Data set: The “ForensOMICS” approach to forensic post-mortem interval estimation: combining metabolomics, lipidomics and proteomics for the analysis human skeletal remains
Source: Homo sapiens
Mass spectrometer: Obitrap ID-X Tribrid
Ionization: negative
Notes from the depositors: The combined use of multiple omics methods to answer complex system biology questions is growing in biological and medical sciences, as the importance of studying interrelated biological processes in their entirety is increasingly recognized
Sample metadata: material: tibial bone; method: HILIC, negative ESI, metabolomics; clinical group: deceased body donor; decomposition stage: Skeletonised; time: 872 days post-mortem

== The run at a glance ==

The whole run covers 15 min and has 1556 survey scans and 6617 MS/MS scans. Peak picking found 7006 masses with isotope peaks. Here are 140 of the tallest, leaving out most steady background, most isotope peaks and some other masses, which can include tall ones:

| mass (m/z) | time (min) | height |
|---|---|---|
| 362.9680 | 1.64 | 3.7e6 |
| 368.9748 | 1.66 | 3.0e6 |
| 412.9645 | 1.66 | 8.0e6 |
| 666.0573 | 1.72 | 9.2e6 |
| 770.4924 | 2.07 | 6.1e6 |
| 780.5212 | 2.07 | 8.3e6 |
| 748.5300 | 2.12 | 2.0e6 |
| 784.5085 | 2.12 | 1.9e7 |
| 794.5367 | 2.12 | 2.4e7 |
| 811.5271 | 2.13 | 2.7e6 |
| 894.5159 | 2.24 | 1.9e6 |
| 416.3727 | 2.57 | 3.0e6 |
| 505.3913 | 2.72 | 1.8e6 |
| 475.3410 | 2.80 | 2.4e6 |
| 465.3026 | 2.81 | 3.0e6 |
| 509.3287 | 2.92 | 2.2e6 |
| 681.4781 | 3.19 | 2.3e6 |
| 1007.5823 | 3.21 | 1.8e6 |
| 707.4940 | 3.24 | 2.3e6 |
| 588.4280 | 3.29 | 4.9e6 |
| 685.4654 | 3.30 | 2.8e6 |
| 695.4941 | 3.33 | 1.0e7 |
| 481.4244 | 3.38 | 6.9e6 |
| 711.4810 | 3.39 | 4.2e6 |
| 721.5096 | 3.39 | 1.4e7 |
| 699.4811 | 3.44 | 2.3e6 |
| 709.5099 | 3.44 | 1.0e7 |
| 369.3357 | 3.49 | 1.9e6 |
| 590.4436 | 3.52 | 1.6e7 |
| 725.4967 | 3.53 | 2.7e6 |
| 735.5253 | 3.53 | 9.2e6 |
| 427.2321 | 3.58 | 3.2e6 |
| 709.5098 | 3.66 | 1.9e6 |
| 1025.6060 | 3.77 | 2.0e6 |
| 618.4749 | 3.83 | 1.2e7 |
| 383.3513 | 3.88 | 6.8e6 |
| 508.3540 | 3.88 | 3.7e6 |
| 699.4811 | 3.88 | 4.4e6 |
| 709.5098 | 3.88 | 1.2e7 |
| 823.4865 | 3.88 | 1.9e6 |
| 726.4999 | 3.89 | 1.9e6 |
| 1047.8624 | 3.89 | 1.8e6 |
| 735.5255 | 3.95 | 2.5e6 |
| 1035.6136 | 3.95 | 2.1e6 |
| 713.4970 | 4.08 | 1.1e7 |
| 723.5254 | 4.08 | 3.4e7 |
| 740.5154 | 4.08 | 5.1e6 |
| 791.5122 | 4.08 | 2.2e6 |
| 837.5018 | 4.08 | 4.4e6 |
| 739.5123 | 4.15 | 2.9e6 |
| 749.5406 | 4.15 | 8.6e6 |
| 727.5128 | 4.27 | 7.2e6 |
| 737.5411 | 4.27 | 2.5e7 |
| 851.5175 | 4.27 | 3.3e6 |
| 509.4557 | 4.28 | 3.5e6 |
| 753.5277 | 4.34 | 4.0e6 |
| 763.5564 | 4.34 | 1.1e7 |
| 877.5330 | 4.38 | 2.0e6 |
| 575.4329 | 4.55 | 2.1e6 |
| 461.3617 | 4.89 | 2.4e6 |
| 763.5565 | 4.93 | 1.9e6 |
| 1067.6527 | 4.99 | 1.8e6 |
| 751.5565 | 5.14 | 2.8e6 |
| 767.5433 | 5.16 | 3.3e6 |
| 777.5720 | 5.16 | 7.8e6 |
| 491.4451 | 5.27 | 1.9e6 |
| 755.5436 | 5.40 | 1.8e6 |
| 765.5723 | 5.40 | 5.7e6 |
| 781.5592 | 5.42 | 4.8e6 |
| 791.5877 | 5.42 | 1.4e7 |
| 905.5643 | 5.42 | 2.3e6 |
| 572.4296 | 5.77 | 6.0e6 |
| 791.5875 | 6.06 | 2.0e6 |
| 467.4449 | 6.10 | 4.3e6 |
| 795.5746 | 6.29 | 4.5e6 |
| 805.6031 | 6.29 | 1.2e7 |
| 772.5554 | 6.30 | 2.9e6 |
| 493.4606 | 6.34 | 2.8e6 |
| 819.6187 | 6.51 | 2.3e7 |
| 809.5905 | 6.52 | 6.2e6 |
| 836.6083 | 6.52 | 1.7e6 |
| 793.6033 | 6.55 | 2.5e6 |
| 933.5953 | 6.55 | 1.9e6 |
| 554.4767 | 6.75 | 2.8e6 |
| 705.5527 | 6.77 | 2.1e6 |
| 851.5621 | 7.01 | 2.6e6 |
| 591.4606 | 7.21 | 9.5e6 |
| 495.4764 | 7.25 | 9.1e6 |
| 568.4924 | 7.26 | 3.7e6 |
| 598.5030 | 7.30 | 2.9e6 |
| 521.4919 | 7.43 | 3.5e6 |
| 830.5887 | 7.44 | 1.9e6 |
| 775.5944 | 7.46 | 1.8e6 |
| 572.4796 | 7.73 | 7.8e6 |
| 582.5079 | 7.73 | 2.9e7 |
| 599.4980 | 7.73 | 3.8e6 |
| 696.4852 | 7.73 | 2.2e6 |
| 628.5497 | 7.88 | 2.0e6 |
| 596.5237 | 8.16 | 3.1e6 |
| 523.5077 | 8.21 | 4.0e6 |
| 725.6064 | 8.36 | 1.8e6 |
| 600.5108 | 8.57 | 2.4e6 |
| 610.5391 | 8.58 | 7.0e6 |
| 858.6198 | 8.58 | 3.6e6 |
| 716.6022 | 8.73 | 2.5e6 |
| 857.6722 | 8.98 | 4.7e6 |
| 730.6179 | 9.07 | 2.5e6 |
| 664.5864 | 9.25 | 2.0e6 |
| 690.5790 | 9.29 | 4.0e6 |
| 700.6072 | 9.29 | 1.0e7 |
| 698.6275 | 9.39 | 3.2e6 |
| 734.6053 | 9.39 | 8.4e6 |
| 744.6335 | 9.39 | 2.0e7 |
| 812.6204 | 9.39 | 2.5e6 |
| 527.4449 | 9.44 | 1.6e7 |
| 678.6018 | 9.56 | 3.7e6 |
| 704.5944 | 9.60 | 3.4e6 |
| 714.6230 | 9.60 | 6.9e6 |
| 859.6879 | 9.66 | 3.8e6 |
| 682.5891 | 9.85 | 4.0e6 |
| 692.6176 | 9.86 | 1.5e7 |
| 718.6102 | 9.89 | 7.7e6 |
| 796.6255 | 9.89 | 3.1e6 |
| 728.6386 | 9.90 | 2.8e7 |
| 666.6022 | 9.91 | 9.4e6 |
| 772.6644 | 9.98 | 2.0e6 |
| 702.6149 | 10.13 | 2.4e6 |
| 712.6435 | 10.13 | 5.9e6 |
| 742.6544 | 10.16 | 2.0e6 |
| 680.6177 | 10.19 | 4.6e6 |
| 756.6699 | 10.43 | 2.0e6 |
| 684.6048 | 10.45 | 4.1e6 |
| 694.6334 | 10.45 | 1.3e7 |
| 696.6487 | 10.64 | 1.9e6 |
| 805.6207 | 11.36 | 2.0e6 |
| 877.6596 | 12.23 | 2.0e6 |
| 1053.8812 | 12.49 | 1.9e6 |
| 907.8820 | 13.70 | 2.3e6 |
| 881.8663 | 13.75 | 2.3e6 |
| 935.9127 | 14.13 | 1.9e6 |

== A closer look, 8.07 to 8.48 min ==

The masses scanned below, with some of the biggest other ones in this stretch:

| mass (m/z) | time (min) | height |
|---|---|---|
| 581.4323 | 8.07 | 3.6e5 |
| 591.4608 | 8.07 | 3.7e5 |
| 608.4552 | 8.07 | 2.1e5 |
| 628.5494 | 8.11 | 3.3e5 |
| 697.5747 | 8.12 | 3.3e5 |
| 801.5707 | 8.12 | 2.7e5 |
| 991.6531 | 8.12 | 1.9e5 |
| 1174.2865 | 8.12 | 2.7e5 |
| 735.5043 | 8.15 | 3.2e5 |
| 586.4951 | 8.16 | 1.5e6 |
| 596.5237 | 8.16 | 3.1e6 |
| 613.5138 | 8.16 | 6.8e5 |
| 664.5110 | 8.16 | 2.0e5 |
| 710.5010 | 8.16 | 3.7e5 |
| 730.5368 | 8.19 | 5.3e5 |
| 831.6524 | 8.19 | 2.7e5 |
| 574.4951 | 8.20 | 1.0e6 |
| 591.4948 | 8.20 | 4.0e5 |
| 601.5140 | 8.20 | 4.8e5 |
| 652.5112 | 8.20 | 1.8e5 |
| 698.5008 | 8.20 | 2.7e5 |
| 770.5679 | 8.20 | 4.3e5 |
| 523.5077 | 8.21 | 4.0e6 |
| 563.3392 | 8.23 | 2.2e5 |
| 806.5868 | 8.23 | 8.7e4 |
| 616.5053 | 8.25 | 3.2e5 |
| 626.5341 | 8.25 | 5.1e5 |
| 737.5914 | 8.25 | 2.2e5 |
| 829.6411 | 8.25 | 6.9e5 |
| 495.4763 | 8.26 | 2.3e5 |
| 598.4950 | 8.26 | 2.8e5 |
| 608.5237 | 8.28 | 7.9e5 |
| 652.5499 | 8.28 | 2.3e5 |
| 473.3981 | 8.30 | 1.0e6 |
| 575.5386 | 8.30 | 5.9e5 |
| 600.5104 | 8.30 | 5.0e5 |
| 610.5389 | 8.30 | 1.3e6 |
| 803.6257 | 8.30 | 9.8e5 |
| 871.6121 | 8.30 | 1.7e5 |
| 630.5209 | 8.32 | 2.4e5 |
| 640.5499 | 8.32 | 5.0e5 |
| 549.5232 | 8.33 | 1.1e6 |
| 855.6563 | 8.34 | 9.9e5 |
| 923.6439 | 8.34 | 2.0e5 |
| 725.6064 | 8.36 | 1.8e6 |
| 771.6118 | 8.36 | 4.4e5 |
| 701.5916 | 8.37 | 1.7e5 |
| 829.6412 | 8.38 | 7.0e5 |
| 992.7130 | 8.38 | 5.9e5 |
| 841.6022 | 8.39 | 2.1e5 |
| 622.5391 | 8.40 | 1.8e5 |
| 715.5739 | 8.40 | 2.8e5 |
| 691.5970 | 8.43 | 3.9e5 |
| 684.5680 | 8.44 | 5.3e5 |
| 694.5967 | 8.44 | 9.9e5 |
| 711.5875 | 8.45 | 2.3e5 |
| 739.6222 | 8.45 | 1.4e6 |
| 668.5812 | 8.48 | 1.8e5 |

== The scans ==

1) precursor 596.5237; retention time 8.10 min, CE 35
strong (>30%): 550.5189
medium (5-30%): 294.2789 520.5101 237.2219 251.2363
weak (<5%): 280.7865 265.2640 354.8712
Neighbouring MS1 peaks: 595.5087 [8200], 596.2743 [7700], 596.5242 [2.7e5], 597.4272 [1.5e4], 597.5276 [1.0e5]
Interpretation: Composition C36H70NO5-; not identified further. Likely class: Sphingolipids.
Annotated peaks: 237.2219 C16H29O- | 251.2363 C17H31O- | 294.2789 C19H36NO- | 550.5189 C35H68NO3-

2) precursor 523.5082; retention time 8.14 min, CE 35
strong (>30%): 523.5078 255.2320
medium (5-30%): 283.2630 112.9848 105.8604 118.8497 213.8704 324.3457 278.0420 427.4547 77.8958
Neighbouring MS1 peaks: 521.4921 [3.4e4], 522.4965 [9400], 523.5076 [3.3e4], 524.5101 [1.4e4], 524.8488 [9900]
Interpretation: Composition C34H67O3-; not identified further. This scan alone may not settle the call.

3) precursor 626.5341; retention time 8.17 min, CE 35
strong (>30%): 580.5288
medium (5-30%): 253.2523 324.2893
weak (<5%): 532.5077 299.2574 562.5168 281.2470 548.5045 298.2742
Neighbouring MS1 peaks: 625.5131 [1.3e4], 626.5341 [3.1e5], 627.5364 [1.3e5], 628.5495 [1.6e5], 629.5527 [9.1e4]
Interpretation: Composition C37H72NO6-; not identified further.
Annotated peaks: 253.2523 C17H33O- | 324.2893 C20H38NO2- | 532.5077 C35H66NO2- | 580.5288 C36H70NO4-

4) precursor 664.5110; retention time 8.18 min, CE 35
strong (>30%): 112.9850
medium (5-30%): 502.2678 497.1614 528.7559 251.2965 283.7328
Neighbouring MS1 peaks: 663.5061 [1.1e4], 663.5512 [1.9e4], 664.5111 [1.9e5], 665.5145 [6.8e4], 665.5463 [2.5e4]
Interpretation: Comes out with scan 1, and together they fit one molecule, C35H69NO3, as [M+HCOO]- there and [M+HCOO+HCOONa]- here. The ion is then C37H71NNaO7-.
Annotated peaks: 112.9850 C2H2NaO4-

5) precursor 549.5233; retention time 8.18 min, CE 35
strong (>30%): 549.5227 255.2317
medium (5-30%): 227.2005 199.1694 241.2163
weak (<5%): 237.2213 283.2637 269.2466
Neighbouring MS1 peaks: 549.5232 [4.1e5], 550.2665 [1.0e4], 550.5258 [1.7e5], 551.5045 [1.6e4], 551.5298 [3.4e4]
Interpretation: Ion C36H69O3-, likely [M-H]- of C36H70O3; structure open.
Structure candidates for C36H70O3 [M-H]-, most likely first: 6% hexadecanoyl icosanoate, CCCCCCCCCCCCCCCCCCCC(=O)OC(=O)CCCCCCCCCCCCCCC | 4% CCCCCCCCCCCCCCCCCCCCCCCC(=O)OC(=O)CCCCCCCCCCC (in silico) | 90% none of these
Annotated peaks: 199.1694 C12H23O2- | 227.2005 C14H27O2- | 237.2213 C16H29O- | 241.2163 C15H29O2- | 255.2317 C16H31O2- | 549.5227 precursor

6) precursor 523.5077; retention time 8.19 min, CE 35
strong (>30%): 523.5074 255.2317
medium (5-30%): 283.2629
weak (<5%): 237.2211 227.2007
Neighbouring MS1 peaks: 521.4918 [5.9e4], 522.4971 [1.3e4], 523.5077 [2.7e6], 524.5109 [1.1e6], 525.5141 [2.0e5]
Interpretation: Ion C34H67O3-, likely [M-H]- of C34H68O3; structure open.
Structure candidates for C34H68O3 [M-H]-, most likely first: 7% 12-hydroxyoctadecyl hexadecanoate, CCCCCCCCCCCCCCCC(=O)OCCCCCCCCCCCC(O)CCCCCC | 6% 7-hydroxyoctadecyl hexadecanoate, CCCCCCCCCCCCCCCC(=O)OCCCCCCC(O)CCCCCCCCCCC | 87% none of these
Annotated peaks: 255.2317 C16H31O2- | 283.2629 C18H35O2- | 523.5074 precursor

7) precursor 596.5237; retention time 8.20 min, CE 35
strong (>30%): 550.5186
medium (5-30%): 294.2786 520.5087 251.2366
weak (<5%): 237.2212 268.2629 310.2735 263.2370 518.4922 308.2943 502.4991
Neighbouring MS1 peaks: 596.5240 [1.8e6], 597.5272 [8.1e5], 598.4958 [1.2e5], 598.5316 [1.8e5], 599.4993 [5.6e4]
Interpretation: Lipid Cer 35:1;O2 (C35H69NO3, [M+HCOO]-), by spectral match. Only the total of carbons and double bonds is known.
Annotated peaks: 237.2212 C16H29O- | 251.2366 C17H31O- | 263.2370 C18H31O- | 268.2629 C17H34NO- | 294.2786 C19H36NO- | 550.5186 C35H68NO3-

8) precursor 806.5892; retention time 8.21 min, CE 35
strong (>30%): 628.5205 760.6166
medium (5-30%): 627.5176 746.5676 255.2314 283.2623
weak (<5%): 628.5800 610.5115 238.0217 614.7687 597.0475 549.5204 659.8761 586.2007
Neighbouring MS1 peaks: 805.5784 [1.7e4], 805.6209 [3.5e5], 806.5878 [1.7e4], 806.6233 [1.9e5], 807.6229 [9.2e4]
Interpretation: Lipid PC 34:0 (C42H84NO8P, [M+HCOO]-); chains and positions are not fixed.
Annotated peaks: 255.2314 C16H31O2- | 283.2623 C18H35O2- | 627.5176 C37H71O7- | 746.5676 C41H81NO8P-

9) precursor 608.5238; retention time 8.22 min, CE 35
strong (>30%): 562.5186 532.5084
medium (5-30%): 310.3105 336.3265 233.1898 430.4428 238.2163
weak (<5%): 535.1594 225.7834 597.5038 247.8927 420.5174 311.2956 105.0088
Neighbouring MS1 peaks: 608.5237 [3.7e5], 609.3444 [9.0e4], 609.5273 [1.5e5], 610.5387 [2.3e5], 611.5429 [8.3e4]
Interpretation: Composition C37H70NO5-; not identified further.
Annotated peaks: 233.1898 C16H25O- | 238.2163 C15H28NO- | 310.3105 C20H40NO- | 532.5084 C35H66NO2- | 562.5186 C36H68NO3-

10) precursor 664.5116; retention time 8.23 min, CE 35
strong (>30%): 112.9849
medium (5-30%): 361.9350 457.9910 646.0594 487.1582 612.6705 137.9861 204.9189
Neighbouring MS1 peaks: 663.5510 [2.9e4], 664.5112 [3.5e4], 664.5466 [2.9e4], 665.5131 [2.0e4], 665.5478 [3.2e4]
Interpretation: Comes out with scan 7, and the two masses fit one molecule, C35H69NO3, as [M+HCOO]- there and [M+HCOO+HCOONa]- here. Without that clue: Reads as inorganic or metal-containing ion.

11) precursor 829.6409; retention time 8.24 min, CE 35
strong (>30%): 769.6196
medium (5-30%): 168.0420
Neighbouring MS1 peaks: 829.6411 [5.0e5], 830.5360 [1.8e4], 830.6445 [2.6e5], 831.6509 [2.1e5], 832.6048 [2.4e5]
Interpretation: Lipid SM 40:2;O2 (C45H89N2O6P, [M+HCOO]-); chains and positions are not fixed.
Annotated peaks: 168.0420 C4H11NO4P- | 769.6196 C44H86N2O6P-

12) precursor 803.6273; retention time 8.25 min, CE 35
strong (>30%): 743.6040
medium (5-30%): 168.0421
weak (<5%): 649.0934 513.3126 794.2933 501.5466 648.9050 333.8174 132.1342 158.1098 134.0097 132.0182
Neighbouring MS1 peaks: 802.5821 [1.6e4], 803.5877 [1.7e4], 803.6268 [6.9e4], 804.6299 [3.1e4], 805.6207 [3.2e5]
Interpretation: sphingomyelin; SM 38:1;O2; C43H87N2O6P; [M+HCOO]-. Only the total of carbons and double bonds is known.
Annotated peaks: 168.0421 C4H11NO4P- | 743.6040 C42H84N2O6P-

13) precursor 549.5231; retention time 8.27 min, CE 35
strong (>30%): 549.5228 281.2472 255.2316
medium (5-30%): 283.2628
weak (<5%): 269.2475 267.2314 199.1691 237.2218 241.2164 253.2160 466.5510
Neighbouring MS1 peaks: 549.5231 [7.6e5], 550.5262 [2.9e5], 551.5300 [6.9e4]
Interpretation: Ion C36H69O3-, likely [M-H]- of C36H70O3; structure open.
Structure candidates for C36H70O3 [M-H]-, most likely first: 8% 18-hydroxyoctadecyl (Z)-octadec-9-enoate, CCCCCCCCC=CCCCCCCCC(=O)OCCCCCCCCCCCCCCCCCCO | 8% [(Z,12R)-12-hydroxyoctadec-9-enyl] octadecanoate, CCCCCCCCCCCCCCCCCC(=O)OCCCCCCCCC=CCC(O)CCCCCC | 5% hexadecanoyl icosanoate, CCCCCCCCCCCCCCCCCCCC(=O)OC(=O)CCCCCCCCCCCCCCC | 4% octadecanoyl octadecanoate, CCCCCCCCCCCCCCCCCC(=O)OC(=O)CCCCCCCCCCCCCCCCC | 75% none of these
Annotated peaks: 255.2316 C16H31O2- | 267.2314 C17H31O2- | 269.2475 C17H33O2- | 281.2472 C18H33O2- | 283.2628 C18H35O2- | 549.5228 precursor

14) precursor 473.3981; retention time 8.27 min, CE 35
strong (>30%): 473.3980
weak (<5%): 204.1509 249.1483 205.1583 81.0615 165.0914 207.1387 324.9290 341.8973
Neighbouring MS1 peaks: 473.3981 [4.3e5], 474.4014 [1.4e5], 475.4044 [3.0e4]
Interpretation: Ion C31H53O3-, likely [M-H]- of C31H54O3; structure open. Likely class: Benzene and substituted derivatives.
Structure candidates for C31H54O3 [M-H]-, most likely first: 46% hexadecyl 3,5-ditert-butyl-4-hydroxybenzoate, CCCCCCCCCCCCCCCCOC(=O)c1cc(C(C)(C)C)c(O)c(C(C)(C)C)c1 | 12% hexadecyl 3,5-dibutyl-4-hydroxybenzoate, CCCCCCCCCCCCCCCCOC(=O)c1cc(CCCC)c(O)c(CCCC)c1 | 4% hexadecyl 4-hydroxy-3,5-bis(2-methylpropyl)benzoate, CCCCCCCCCCCCCCCCOC(=O)c1cc(CC(C)C)c(O)c(CC(C)C)c1 | 38% none of these
Annotated peaks: 165.0914 C10H13O2- | 204.1509 C14H20O-• | 205.1583 C14H21O- | 207.1387 C13H19O2- | 249.1483 C15H21O3- | 473.3980 precursor

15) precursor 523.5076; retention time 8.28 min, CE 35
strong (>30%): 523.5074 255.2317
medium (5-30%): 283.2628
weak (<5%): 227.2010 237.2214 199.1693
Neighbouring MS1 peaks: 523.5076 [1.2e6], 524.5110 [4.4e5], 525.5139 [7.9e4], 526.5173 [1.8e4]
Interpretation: Composition C34H67O3-; not identified further.
Annotated peaks: 255.2317 C16H31O2- | 283.2628 C18H35O2- | 523.5074 precursor

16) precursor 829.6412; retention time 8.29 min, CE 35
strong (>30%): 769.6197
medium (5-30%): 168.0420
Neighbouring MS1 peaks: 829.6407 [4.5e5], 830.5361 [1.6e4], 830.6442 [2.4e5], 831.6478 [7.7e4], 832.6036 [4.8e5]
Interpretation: Lipid SM 40:2;O2 (C45H89N2O6P, [M+HCOO]-); chains and positions are not fixed.
Annotated peaks: 168.0420 C4H11NO4P- | 769.6197 C44H86N2O6P-

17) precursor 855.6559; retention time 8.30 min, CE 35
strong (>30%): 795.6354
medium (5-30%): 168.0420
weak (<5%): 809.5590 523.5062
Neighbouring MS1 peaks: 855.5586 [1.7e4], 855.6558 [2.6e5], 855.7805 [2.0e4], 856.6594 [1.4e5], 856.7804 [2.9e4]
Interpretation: Level 3: SM 42:3;O2 | C47H91N2O6P | [M+HCOO]-. Only the total of carbons and double bonds is known.
Annotated peaks: 168.0420 C4H11NO4P- | 795.6354 C46H88N2O6P-

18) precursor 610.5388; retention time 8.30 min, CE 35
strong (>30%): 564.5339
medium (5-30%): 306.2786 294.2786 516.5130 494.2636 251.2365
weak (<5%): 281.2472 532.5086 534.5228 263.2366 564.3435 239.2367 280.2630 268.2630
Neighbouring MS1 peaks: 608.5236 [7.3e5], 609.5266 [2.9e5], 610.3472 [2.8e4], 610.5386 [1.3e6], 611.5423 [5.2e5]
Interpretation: Composition C37H72NO5-; not identified further. Likely class: Sphingolipids.
Annotated peaks: 251.2365 C17H31O- | 281.2472 C18H33O2- | 294.2786 C19H36NO- | 306.2786 C20H36NO- | 516.5130 C35H66NO- | 564.5339 C36H70NO3-

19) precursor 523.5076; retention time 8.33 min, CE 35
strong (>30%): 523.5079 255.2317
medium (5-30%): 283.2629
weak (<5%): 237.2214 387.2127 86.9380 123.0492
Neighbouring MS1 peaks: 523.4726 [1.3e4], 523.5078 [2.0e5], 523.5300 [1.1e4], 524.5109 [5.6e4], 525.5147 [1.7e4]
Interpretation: Ion C34H67O3-, likely [M-H]- of C34H68O3; structure open. Likely class: Fatty Acyls.
Structure candidates for C34H68O3 [M-H]-, most likely first: 7% 12-hydroxyoctadecyl hexadecanoate, CCCCCCCCCCCCCCCC(=O)OCCCCCCCCCCCC(O)CCCCCC | 6% 7-hydroxyoctadecyl hexadecanoate, CCCCCCCCCCCCCCCC(=O)OCCCCCCC(O)CCCCCCCCCCC | 87% none of these
Annotated peaks: 237.2214 C16H29O- | 255.2317 C16H31O2- | 283.2629 C18H35O2- | 523.5079 precursor

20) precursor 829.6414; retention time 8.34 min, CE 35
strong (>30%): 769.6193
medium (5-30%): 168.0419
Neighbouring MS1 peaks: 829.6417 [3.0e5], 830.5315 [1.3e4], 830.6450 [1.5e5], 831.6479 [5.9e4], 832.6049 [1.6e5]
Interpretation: Lipid: SM 40:2;O2 (C45H89N2O6P, [M+HCOO]-).
Annotated peaks: 168.0419 C4H11NO4P- | 769.6193 C44H86N2O6P-

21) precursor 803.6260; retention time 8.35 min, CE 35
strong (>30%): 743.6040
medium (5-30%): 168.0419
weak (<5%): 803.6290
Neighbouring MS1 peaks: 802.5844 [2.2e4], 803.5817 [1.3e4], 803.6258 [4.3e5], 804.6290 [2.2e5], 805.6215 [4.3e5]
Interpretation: [M+HCOO]- of SM 38:1;O2, C43H87N2O6P (rule-based lipid annotation). Only the total of carbons and double bonds is known.
Annotated peaks: 168.0419 C4H11NO4P- | 743.6040 C42H84N2O6P- | 803.6290 precursor

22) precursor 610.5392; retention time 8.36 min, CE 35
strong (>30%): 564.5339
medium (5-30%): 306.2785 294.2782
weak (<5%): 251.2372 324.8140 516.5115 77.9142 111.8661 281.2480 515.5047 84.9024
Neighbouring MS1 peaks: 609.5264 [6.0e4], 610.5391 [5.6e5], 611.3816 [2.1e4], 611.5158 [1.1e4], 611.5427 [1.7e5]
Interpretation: Composition C37H72NO5-; not identified further. Likely class: Sphingolipids.
Annotated peaks: 294.2782 C19H36NO- | 306.2785 C20H36NO- | 564.5339 C36H70NO3-

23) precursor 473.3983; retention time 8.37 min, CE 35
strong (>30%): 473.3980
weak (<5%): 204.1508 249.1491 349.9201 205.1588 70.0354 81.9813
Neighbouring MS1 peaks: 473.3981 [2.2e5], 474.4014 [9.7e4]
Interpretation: Ion C31H53O3-, likely [M-H]- of C31H54O3; structure open.
Structure candidates for C31H54O3 [M-H]-, most likely first: 46% hexadecyl 3,5-ditert-butyl-4-hydroxybenzoate, CCCCCCCCCCCCCCCCOC(=O)c1cc(C(C)(C)C)c(O)c(C(C)(C)C)c1 | 12% hexadecyl 3,5-dibutyl-4-hydroxybenzoate, CCCCCCCCCCCCCCCCOC(=O)c1cc(CCCC)c(O)c(CCCC)c1 | 4% hexadecyl 4-hydroxy-3,5-bis(2-methylpropyl)benzoate, CCCCCCCCCCCCCCCCOC(=O)c1cc(CC(C)C)c(O)c(CC(C)C)c1 | 38% none of these
Annotated peaks: 204.1508 C14H20O-• | 205.1588 C14H21O- | 249.1491 C15H21O3- | 473.3980 precursor

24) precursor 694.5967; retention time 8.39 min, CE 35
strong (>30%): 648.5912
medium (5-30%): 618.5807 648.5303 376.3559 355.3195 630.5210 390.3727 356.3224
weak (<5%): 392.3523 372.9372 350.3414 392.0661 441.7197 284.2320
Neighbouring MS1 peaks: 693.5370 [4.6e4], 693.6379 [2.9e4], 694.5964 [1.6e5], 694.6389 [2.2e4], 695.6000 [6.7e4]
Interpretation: Composition C42H80NO6-; not identified further.
Annotated peaks: 355.3195 C22H43O3- | 376.3559 C25H46NO- | 390.3727 C26H48NO- | 392.3523 C25H46NO2- | 618.5807 C40H76NO3- | 648.5912 C41H78NO4-

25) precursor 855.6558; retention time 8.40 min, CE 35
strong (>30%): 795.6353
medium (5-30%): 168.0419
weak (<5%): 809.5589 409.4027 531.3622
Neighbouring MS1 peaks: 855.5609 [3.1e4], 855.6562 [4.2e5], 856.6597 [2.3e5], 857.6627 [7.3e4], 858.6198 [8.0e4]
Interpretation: [M+HCOO]- of SM 42:3;O2, C47H91N2O6P (rule-based lipid annotation).
Annotated peaks: 168.0419 C4H11NO4P- | 795.6353 C46H88N2O6P-

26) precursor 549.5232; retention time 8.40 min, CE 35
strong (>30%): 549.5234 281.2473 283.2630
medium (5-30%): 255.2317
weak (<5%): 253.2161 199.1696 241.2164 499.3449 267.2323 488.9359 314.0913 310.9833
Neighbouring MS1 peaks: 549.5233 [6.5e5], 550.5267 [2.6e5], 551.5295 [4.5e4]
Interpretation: Ion C36H69O3-, likely [M-H]- of C36H70O3; structure open.
Structure candidates for C36H70O3 [M-H]-, most likely first: 8% 18-hydroxyoctadecyl (Z)-octadec-9-enoate, CCCCCCCCC=CCCCCCCCC(=O)OCCCCCCCCCCCCCCCCCCO | 8% [(Z,12R)-12-hydroxyoctadec-9-enyl] octadecanoate, CCCCCCCCCCCCCCCCCC(=O)OCCCCCCCCC=CCC(O)CCCCCC | 5% hexadecanoyl icosanoate, CCCCCCCCCCCCCCCCCCCC(=O)OC(=O)CCCCCCCCCCCCCCC | 4% octadecanoyl octadecanoate, CCCCCCCCCCCCCCCCCC(=O)OC(=O)CCCCCCCCCCCCCCCCC | 75% none of these
Annotated peaks: 199.1696 C12H23O2- | 253.2161 C16H29O2- | 255.2317 C16H31O2- | 281.2473 C18H33O2- | 283.2630 C18H35O2- | 549.5234 precursor

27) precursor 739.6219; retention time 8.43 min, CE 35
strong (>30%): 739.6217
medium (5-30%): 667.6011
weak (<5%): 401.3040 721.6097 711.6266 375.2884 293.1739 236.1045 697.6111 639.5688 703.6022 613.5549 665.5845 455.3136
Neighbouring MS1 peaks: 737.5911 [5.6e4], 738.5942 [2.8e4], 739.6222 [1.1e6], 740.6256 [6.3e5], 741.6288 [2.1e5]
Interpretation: Ion formula probably C48H83O5-.
Annotated peaks: 293.1739 C17H25O4- | 375.2884 C24H39O3- | 401.3040 C26H41O3- | 455.3136 C29H43O4- | 613.5549 C41H73O3- | 639.5688 C43H75O3- | 665.5845 C45H77O3- | 667.6011 C45H79O3- | 697.6111 C46H81O4- | 711.6266 C47H83O4- | 721.6097 C48H81O4- | 739.6217 precursor

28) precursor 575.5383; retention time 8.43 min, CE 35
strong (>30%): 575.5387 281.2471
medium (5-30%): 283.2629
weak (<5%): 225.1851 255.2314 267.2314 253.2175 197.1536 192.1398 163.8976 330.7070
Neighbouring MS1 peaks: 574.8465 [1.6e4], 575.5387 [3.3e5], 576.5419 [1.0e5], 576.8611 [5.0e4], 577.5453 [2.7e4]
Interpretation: Ion formula probably C38H71O3-.
Annotated peaks: 225.1851 C14H25O2- | 255.2314 C16H31O2- | 267.2314 C17H31O2- | 281.2471 C18H33O2- | 283.2629 C18H35O2- | 575.5387 precursor

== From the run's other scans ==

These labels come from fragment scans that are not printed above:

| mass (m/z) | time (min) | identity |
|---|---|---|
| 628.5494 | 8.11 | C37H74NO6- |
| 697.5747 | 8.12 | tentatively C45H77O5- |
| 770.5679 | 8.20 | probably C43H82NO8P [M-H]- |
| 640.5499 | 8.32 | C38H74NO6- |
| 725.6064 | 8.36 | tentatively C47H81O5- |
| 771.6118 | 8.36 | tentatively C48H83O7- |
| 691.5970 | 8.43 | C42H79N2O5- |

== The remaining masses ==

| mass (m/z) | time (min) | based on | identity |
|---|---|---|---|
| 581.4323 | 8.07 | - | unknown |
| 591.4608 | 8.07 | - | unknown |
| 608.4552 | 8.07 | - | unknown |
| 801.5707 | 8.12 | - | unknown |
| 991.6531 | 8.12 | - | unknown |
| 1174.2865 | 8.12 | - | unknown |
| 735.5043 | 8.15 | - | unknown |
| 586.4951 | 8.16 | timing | probably [M+Cl]- of the molecule that gives 596.5237 (putatively Cer 35:1;O2) |
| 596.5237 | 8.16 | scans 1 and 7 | putatively Cer 35:1;O2, C35H69NO3 [M+HCOO]- |
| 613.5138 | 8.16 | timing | probably [M+NO3]- of the molecule that gives 596.5237 (putatively Cer 35:1;O2) |
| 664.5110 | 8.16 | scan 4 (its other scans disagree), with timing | probably [M+HCOO+HCOONa]- of the molecule that gives 596.5237 (putatively Cer 35:1;O2) |
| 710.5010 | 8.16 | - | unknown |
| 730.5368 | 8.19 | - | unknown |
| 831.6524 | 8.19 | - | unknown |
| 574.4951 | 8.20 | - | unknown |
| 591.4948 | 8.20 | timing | probably [M-H+HCOONa]- of the molecule that gives 523.5077 (C34H68O3) |
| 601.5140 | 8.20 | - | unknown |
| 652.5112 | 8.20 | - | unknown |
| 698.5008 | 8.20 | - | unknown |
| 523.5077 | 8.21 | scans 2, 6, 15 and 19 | probably C34H68O3 [M-H]- |
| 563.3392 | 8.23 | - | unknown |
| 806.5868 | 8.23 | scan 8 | PC 34:0, C42H84NO8P [M+HCOO]- |
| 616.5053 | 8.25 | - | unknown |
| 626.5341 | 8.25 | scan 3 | C37H72NO6- |
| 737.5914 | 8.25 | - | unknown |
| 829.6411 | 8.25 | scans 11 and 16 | SM 40:2;O2, C45H89N2O6P [M+HCOO]- |
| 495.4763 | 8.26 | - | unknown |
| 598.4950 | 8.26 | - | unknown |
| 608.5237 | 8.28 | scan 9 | C37H70NO5- |
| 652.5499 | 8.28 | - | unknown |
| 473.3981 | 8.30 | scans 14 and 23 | probably C31H54O3 [M-H]- |
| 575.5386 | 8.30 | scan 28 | tentatively C38H71O3- |
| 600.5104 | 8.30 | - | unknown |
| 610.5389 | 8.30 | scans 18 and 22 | C37H72NO5- |
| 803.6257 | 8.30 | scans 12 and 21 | SM 38:1;O2, C43H87N2O6P [M+HCOO]- |
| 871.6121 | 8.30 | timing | probably [M+HCOO+HCOONa]- of the molecule that gives 803.6257 (SM 38:1;O2) |
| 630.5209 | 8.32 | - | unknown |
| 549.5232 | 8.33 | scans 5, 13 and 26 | probably C36H70O3 [M-H]- |
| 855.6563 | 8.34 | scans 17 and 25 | SM 42:3;O2, C47H91N2O6P [M+HCOO]- |
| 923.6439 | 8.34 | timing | probably [M+HCOO+HCOONa]- of the molecule that gives 855.6563 (SM 42:3;O2) |
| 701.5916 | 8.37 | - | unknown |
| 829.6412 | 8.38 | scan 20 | SM 40:2;O2, C45H89N2O6P [M+HCOO]- |
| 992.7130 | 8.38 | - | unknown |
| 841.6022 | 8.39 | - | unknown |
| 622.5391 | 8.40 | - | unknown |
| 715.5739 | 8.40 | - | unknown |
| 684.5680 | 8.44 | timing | probably [M+Cl]- of the molecule that gives 694.5967 (C41H79NO4) |
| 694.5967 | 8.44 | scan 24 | C42H80NO6-, which with 684.5680 and 711.5875 fits [M+HCOO]- of C41H79NO4 |
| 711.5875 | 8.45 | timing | probably [M+NO3]- of the molecule that gives 694.5967 (C41H79NO4) |
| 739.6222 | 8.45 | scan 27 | tentatively C48H83O5- |
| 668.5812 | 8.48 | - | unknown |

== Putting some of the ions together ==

- At 8.16 min, 4 masses probably come from one molecule, putatively Cer 35:1;O2 (C35H69NO3): 596.5237 [M+HCOO]-, 586.4951 [M+Cl]-, 613.5138 [M+NO3]- and 664.5110 [M+HCOO+HCOONa]-.
- At 8.21 min, 2 masses probably come from one molecule, C34H68O3: 523.5077 [M-H]- and 591.4948 [M-H+HCOONa]-.
- At 8.30 min, 2 masses probably come from one molecule, SM 38:1;O2 (C43H87N2O6P): 803.6257 [M+HCOO]- and 871.6121 [M+HCOO+HCOONa]-.
- At 8.34 min, 2 masses probably come from one molecule, SM 42:3;O2 (C47H91N2O6P): 855.6563 [M+HCOO]- and 923.6439 [M+HCOO+HCOONa]-.
- At 8.44 min, 3 masses probably come from one molecule, C41H79NO4: 694.5967 [M+HCOO]-, 684.5680 [M+Cl]- and 711.5875 [M+NO3]-.